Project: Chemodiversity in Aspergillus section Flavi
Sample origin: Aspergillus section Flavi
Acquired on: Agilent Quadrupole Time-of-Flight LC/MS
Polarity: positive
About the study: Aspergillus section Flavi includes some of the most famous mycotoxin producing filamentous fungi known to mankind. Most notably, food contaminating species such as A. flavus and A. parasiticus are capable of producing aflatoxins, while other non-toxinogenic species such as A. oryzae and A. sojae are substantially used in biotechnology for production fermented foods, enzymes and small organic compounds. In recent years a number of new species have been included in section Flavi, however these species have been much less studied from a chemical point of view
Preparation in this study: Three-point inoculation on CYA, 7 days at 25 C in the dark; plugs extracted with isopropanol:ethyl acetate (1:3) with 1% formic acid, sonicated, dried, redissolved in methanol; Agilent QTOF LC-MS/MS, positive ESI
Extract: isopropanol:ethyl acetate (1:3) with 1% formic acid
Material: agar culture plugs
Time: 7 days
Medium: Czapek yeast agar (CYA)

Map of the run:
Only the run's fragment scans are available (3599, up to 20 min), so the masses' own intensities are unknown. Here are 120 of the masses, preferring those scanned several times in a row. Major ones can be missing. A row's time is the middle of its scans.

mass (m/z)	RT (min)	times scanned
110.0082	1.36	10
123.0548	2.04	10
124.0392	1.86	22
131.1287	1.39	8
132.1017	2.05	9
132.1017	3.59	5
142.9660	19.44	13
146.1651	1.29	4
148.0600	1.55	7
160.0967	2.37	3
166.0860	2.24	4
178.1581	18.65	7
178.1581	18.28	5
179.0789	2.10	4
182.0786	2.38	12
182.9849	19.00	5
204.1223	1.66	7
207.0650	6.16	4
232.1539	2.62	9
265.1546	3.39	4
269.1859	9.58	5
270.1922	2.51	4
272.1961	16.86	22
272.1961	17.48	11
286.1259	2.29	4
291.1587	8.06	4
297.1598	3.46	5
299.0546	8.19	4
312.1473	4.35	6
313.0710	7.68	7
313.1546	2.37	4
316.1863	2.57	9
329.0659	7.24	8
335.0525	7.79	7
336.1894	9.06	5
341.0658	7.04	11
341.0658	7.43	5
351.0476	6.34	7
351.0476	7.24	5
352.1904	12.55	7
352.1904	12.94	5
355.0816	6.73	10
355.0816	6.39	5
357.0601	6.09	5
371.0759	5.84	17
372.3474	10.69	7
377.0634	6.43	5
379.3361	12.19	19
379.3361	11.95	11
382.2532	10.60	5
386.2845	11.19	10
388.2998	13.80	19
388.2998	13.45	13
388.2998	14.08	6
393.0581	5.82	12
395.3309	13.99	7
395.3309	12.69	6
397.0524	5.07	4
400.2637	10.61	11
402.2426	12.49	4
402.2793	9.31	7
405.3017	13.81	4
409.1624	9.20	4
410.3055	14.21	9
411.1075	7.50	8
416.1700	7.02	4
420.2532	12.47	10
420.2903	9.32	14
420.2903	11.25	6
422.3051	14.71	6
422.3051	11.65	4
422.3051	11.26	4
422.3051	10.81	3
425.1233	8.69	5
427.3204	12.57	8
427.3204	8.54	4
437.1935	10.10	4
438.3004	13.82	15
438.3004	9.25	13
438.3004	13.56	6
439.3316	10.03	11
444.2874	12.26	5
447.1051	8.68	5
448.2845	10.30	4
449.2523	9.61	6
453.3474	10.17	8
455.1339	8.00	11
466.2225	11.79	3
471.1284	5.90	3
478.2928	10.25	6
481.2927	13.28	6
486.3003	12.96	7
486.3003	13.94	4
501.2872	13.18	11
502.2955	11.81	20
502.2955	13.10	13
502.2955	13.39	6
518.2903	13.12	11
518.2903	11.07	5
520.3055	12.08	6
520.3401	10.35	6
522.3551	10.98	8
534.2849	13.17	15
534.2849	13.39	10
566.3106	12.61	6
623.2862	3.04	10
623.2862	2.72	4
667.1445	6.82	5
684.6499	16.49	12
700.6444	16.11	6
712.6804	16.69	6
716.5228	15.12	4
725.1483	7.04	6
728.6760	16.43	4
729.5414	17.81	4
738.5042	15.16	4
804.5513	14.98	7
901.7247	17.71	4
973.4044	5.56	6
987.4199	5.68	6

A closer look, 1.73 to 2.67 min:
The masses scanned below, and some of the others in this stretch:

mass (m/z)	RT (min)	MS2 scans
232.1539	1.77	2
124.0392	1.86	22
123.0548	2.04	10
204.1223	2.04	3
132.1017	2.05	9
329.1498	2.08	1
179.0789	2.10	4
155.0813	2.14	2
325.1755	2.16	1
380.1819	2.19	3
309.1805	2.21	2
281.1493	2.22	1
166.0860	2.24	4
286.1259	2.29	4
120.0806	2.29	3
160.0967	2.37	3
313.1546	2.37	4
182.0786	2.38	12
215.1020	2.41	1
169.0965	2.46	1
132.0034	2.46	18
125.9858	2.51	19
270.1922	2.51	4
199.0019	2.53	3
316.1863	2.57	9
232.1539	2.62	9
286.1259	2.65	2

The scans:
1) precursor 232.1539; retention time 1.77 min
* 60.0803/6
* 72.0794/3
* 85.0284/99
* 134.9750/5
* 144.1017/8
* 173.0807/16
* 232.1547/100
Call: CAR 4:0, C11H22NO4, [M]+ (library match).
Assigned peaks: 60.0803 = C3H10N+; 85.0284 = C4H5O2+; 144.1017 = C7H14NO2+ (loss of C4H8O2); 173.0807 = C8H13O4+ (loss of C3H9N); 232.1547 = C11H22NO4+ (precursor)

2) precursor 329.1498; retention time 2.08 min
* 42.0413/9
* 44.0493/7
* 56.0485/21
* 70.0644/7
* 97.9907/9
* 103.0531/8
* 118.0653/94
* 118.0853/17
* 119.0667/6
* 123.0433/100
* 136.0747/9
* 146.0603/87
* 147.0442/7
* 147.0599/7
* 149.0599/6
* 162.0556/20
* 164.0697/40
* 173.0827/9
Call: Likely formula C18H20N2O4 ([M+H]+, ion C18H21N2O4+).
Assigned peaks: 44.0493 = C2H6N+; 56.0485 = C3H6N+; 70.0644 = C4H8N+; 103.0531 = C8H7+; 118.0653 = C8H8N+; 118.0853 = C5H12NO2+; 123.0433 = C7H7O2+; 136.0747 = C8H10NO+; 146.0603 = C9H8NO+; 147.0442 = C9H7O2+; 149.0599 = C9H9O2+; 162.0556 = C9H8NO2+; 164.0697 = C9H10NO2+

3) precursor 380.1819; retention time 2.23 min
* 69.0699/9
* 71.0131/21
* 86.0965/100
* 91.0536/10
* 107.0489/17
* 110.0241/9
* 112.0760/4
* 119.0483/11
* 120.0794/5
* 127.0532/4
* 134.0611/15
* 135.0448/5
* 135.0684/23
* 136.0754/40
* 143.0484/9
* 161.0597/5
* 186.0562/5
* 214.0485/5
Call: Tentatively Cathestatin C, NCCCCCNC(=O)C(Cc1ccc(O)cc1)NC(=O)C1OC1C(=O)O (C18H25N3O6, [M+H]+).
Assigned peaks: 69.0699 = C5H9+; 71.0131 = C3H3O2+; 86.0965 = C5H12N+; 91.0536 = C7H7+; 107.0489 = C7H7O+; 110.0241 = C5H4NO2+; 119.0483 = C8H7O+; 127.0532 = C10H7+; 135.0448 = C8H7O2+; 135.0684 = C8H9NO+•; 136.0754 = C8H10NO+; 143.0484 = C10H7O+; 161.0597 = C10H9O2+
Structure candidates for C18H25N3O6 [M+H]+, most likely first: Cathestatin C, NCCCCCNC(=O)C(Cc1ccc(O)cc1)NC(=O)C1OC1C(=O)O (60%); none of these (40%)

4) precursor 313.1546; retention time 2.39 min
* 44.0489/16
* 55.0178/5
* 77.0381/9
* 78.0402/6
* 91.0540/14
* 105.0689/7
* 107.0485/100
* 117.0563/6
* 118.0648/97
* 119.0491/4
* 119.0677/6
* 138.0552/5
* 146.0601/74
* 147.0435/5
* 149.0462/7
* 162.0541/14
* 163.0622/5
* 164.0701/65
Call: Likely formula C18H20N2O3 ([M+H]+, ion C18H21N2O3+).
Assigned peaks: 44.0489 = C2H6N+; 55.0178 = C3H3O+; 77.0381 = C6H5+; 91.0540 = C7H7+; 105.0689 = C8H9+; 107.0485 = C7H7O+; 118.0648 = C8H8N+; 119.0491 = C8H7O+; 138.0552 = C7H8NO2+; 146.0601 = C9H8NO+; 147.0435 = C9H7O2+; 162.0541 = C9H8NO2+; 164.0701 = C9H10NO2+

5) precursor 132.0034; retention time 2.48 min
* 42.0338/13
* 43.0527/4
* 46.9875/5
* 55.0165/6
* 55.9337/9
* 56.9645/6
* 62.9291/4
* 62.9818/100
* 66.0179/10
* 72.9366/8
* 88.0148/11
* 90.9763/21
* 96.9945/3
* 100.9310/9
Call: Reads as inorganic or metal-containing ion.

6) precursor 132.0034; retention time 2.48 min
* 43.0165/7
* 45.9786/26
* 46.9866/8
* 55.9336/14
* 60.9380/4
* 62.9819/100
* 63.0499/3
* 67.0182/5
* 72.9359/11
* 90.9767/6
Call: Reads as inorganic or metal-containing ion.

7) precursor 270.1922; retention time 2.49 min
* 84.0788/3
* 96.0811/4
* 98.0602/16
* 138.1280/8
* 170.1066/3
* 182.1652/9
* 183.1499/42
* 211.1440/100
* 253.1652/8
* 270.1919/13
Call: Likely formula C12H23N5O2 ([M+H]+, ion C12H24N5O2+). Class: Carboxylic acids and derivatives.
Assigned peaks: 98.0602 = C5H8NO+; 138.1280 = C9H16N+; 182.1652 = C10H20N3+ (loss of C2H4N2O2); 211.1440 = C11H19N2O2+ (loss of CH5N3); 253.1652 = C12H21N4O2+ (loss of NH3); 270.1919 = C12H24N5O2+ (precursor)
Structure candidates for C12H23N5O2 [M+H]+, most likely first: cyclo(L-Leu-Arg), CC(C)CC1NC(=O)C(CCCNC(=N)N)NC1=O (44%); CCC(C)C1NC(=O)C(CCCNC(=N)N)NC1=O (in silico) (7%); none of these (49%)

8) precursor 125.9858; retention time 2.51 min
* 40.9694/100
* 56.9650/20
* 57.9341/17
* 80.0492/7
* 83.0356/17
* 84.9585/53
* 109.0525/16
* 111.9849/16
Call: Reads as inorganic or metal-containing ion.

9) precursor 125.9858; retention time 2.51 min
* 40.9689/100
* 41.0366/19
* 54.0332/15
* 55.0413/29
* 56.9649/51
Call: Reads as inorganic or metal-containing ion. This scan alone may not settle the call.

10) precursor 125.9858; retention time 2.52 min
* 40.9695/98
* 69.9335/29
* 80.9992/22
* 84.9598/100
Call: Likely calcium adduct ion: CaC3H4NO2+.

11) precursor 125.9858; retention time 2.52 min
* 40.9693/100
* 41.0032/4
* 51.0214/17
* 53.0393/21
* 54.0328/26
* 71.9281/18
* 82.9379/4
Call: Reads as inorganic or metal-containing ion. This scan alone may not settle the call.

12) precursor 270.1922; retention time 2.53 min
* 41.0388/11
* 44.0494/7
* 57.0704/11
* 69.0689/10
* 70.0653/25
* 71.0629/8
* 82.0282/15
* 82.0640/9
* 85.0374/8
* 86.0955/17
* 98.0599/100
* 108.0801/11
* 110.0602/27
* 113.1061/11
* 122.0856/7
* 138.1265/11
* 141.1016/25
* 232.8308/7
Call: Tentatively cyclo(L-Leu-Arg), CC(C)CC1NC(=O)C(CCCNC(=N)N)NC1=O or a related isomer (C12H23N5O2, [M+H]+). Class: Carboxylic acids and derivatives. This scan alone may not settle the call.
Assigned peaks: 41.0388 = C3H5+; 44.0494 = C2H6N+; 57.0704 = C4H9+; 69.0689 = C5H9+; 70.0653 = C4H8N+; 82.0282 = C4H4NO+; 86.0955 = C5H12N+; 98.0599 = C5H8NO+; 108.0801 = C7H10N+; 110.0602 = C6H8NO+; 113.1061 = C6H13N2+; 138.1265 = C9H16N+; 141.1016 = C7H13N2O+
Structure candidates for C12H23N5O2 [M+H]+, most likely first: cyclo(L-Leu-Arg), CC(C)CC1NC(=O)C(CCCNC(=N)N)NC1=O (39%); CCC(C)C1NC(=O)C(CCCNC(=N)N)NC1=O (in silico) (6%); none of these (55%)

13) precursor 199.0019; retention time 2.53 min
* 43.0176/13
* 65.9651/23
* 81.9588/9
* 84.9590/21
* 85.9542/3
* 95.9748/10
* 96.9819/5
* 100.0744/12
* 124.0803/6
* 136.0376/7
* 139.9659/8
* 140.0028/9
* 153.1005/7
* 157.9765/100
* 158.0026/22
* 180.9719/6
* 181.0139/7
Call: Reads as inorganic or metal-containing ion. This scan alone may not settle the call.

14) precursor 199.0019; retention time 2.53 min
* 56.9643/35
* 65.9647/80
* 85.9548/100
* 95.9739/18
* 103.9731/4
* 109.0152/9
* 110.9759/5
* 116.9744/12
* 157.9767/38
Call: Reads as inorganic or metal-containing ion.

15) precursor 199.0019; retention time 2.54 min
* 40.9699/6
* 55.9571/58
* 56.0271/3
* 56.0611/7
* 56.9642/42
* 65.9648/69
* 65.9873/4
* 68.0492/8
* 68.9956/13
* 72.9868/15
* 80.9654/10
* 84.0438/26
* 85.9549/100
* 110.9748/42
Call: Reads as inorganic or metal-containing ion.

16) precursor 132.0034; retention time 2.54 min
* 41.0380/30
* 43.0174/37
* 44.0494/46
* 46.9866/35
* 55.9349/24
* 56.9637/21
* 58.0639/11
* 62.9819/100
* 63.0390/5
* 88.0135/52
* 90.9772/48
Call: Likely salt cluster ion: C3H4NO2Na2+.

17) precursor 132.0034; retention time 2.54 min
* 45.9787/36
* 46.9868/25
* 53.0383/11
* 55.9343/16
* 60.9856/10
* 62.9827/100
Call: Reads as inorganic or metal-containing ion.

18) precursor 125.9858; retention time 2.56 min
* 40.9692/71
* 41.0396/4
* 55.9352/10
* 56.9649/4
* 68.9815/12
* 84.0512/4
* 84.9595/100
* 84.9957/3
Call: Reads as inorganic or metal-containing ion.

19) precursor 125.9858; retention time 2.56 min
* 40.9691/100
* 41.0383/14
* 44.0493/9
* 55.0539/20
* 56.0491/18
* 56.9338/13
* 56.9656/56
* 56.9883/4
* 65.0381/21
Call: Reads as inorganic or metal-containing ion. This scan alone may not settle the call.

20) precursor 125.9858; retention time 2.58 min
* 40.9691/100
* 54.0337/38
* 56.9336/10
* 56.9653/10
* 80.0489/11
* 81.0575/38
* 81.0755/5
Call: Reads as inorganic or metal-containing ion.

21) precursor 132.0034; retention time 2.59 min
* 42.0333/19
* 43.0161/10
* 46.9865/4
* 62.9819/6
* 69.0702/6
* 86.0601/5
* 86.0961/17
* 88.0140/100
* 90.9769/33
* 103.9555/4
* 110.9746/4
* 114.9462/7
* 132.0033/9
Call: Likely salt cluster ion: C3H4NO2Na2+. This scan alone may not settle the call.

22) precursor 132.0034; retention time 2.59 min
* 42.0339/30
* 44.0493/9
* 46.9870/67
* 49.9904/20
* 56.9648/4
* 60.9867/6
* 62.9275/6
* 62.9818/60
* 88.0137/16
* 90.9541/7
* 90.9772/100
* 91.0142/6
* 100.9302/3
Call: Reads as inorganic or metal-containing ion.

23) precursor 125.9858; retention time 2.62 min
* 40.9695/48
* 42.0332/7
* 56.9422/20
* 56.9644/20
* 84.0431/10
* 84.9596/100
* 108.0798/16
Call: Reads as inorganic or metal-containing ion.

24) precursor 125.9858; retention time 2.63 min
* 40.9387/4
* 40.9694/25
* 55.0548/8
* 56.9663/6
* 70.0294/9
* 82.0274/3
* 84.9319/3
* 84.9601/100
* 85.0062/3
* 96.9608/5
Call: Reads as inorganic or metal-containing ion.

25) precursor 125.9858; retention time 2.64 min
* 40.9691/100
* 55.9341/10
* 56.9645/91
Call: Reads as inorganic or metal-containing ion. This scan alone may not settle the call.

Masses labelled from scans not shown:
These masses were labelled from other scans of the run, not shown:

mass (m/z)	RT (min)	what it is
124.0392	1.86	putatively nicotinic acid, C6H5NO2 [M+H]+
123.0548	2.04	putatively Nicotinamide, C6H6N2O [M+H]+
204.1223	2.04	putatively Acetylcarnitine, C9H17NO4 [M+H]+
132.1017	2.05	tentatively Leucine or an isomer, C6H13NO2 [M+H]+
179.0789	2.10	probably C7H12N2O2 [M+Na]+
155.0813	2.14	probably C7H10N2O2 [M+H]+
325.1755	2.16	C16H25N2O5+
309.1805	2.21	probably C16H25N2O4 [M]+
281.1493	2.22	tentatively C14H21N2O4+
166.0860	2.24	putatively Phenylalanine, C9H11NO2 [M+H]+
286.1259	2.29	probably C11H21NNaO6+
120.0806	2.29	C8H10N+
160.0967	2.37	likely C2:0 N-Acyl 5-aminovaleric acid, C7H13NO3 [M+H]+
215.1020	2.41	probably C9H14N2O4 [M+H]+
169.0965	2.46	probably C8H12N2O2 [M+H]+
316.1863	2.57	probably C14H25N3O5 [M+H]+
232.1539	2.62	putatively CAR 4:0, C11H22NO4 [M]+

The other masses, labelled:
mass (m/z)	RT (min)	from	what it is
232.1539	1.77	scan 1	putatively CAR 4:0, C11H22NO4 [M]+
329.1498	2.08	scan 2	probably C18H20N2O4 [M+H]+
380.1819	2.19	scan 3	tentatively Cathestatin C, C18H25N3O6 [M+H]+
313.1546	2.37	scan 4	probably C18H20N2O3 [M+H]+
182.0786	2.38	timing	probably [M+Na]+ of the molecule that gives 160.0967 (likely C2:0 N-Acyl 5-aminovaleric acid)
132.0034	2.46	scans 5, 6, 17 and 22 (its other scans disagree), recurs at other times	probably an inorganic or metal-containing ion (perhaps background, or a peak's tail)
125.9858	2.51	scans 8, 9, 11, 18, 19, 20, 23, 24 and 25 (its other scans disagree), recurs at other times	probably an inorganic or metal-containing ion (perhaps background, or a peak's tail)
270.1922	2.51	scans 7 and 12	tentatively cyclo(L-Leu-Arg) or an isomer, C12H23N5O2 [M+H]+
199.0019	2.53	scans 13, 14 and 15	probably an inorganic or metal-containing ion
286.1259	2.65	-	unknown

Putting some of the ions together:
- At 2.37 min, 2 masses probably come from one molecule, likely C2:0 N-Acyl 5-aminovaleric acid (C7H13NO3): 160.0967 [M+H]+ and 182.0786 [M+Na]+.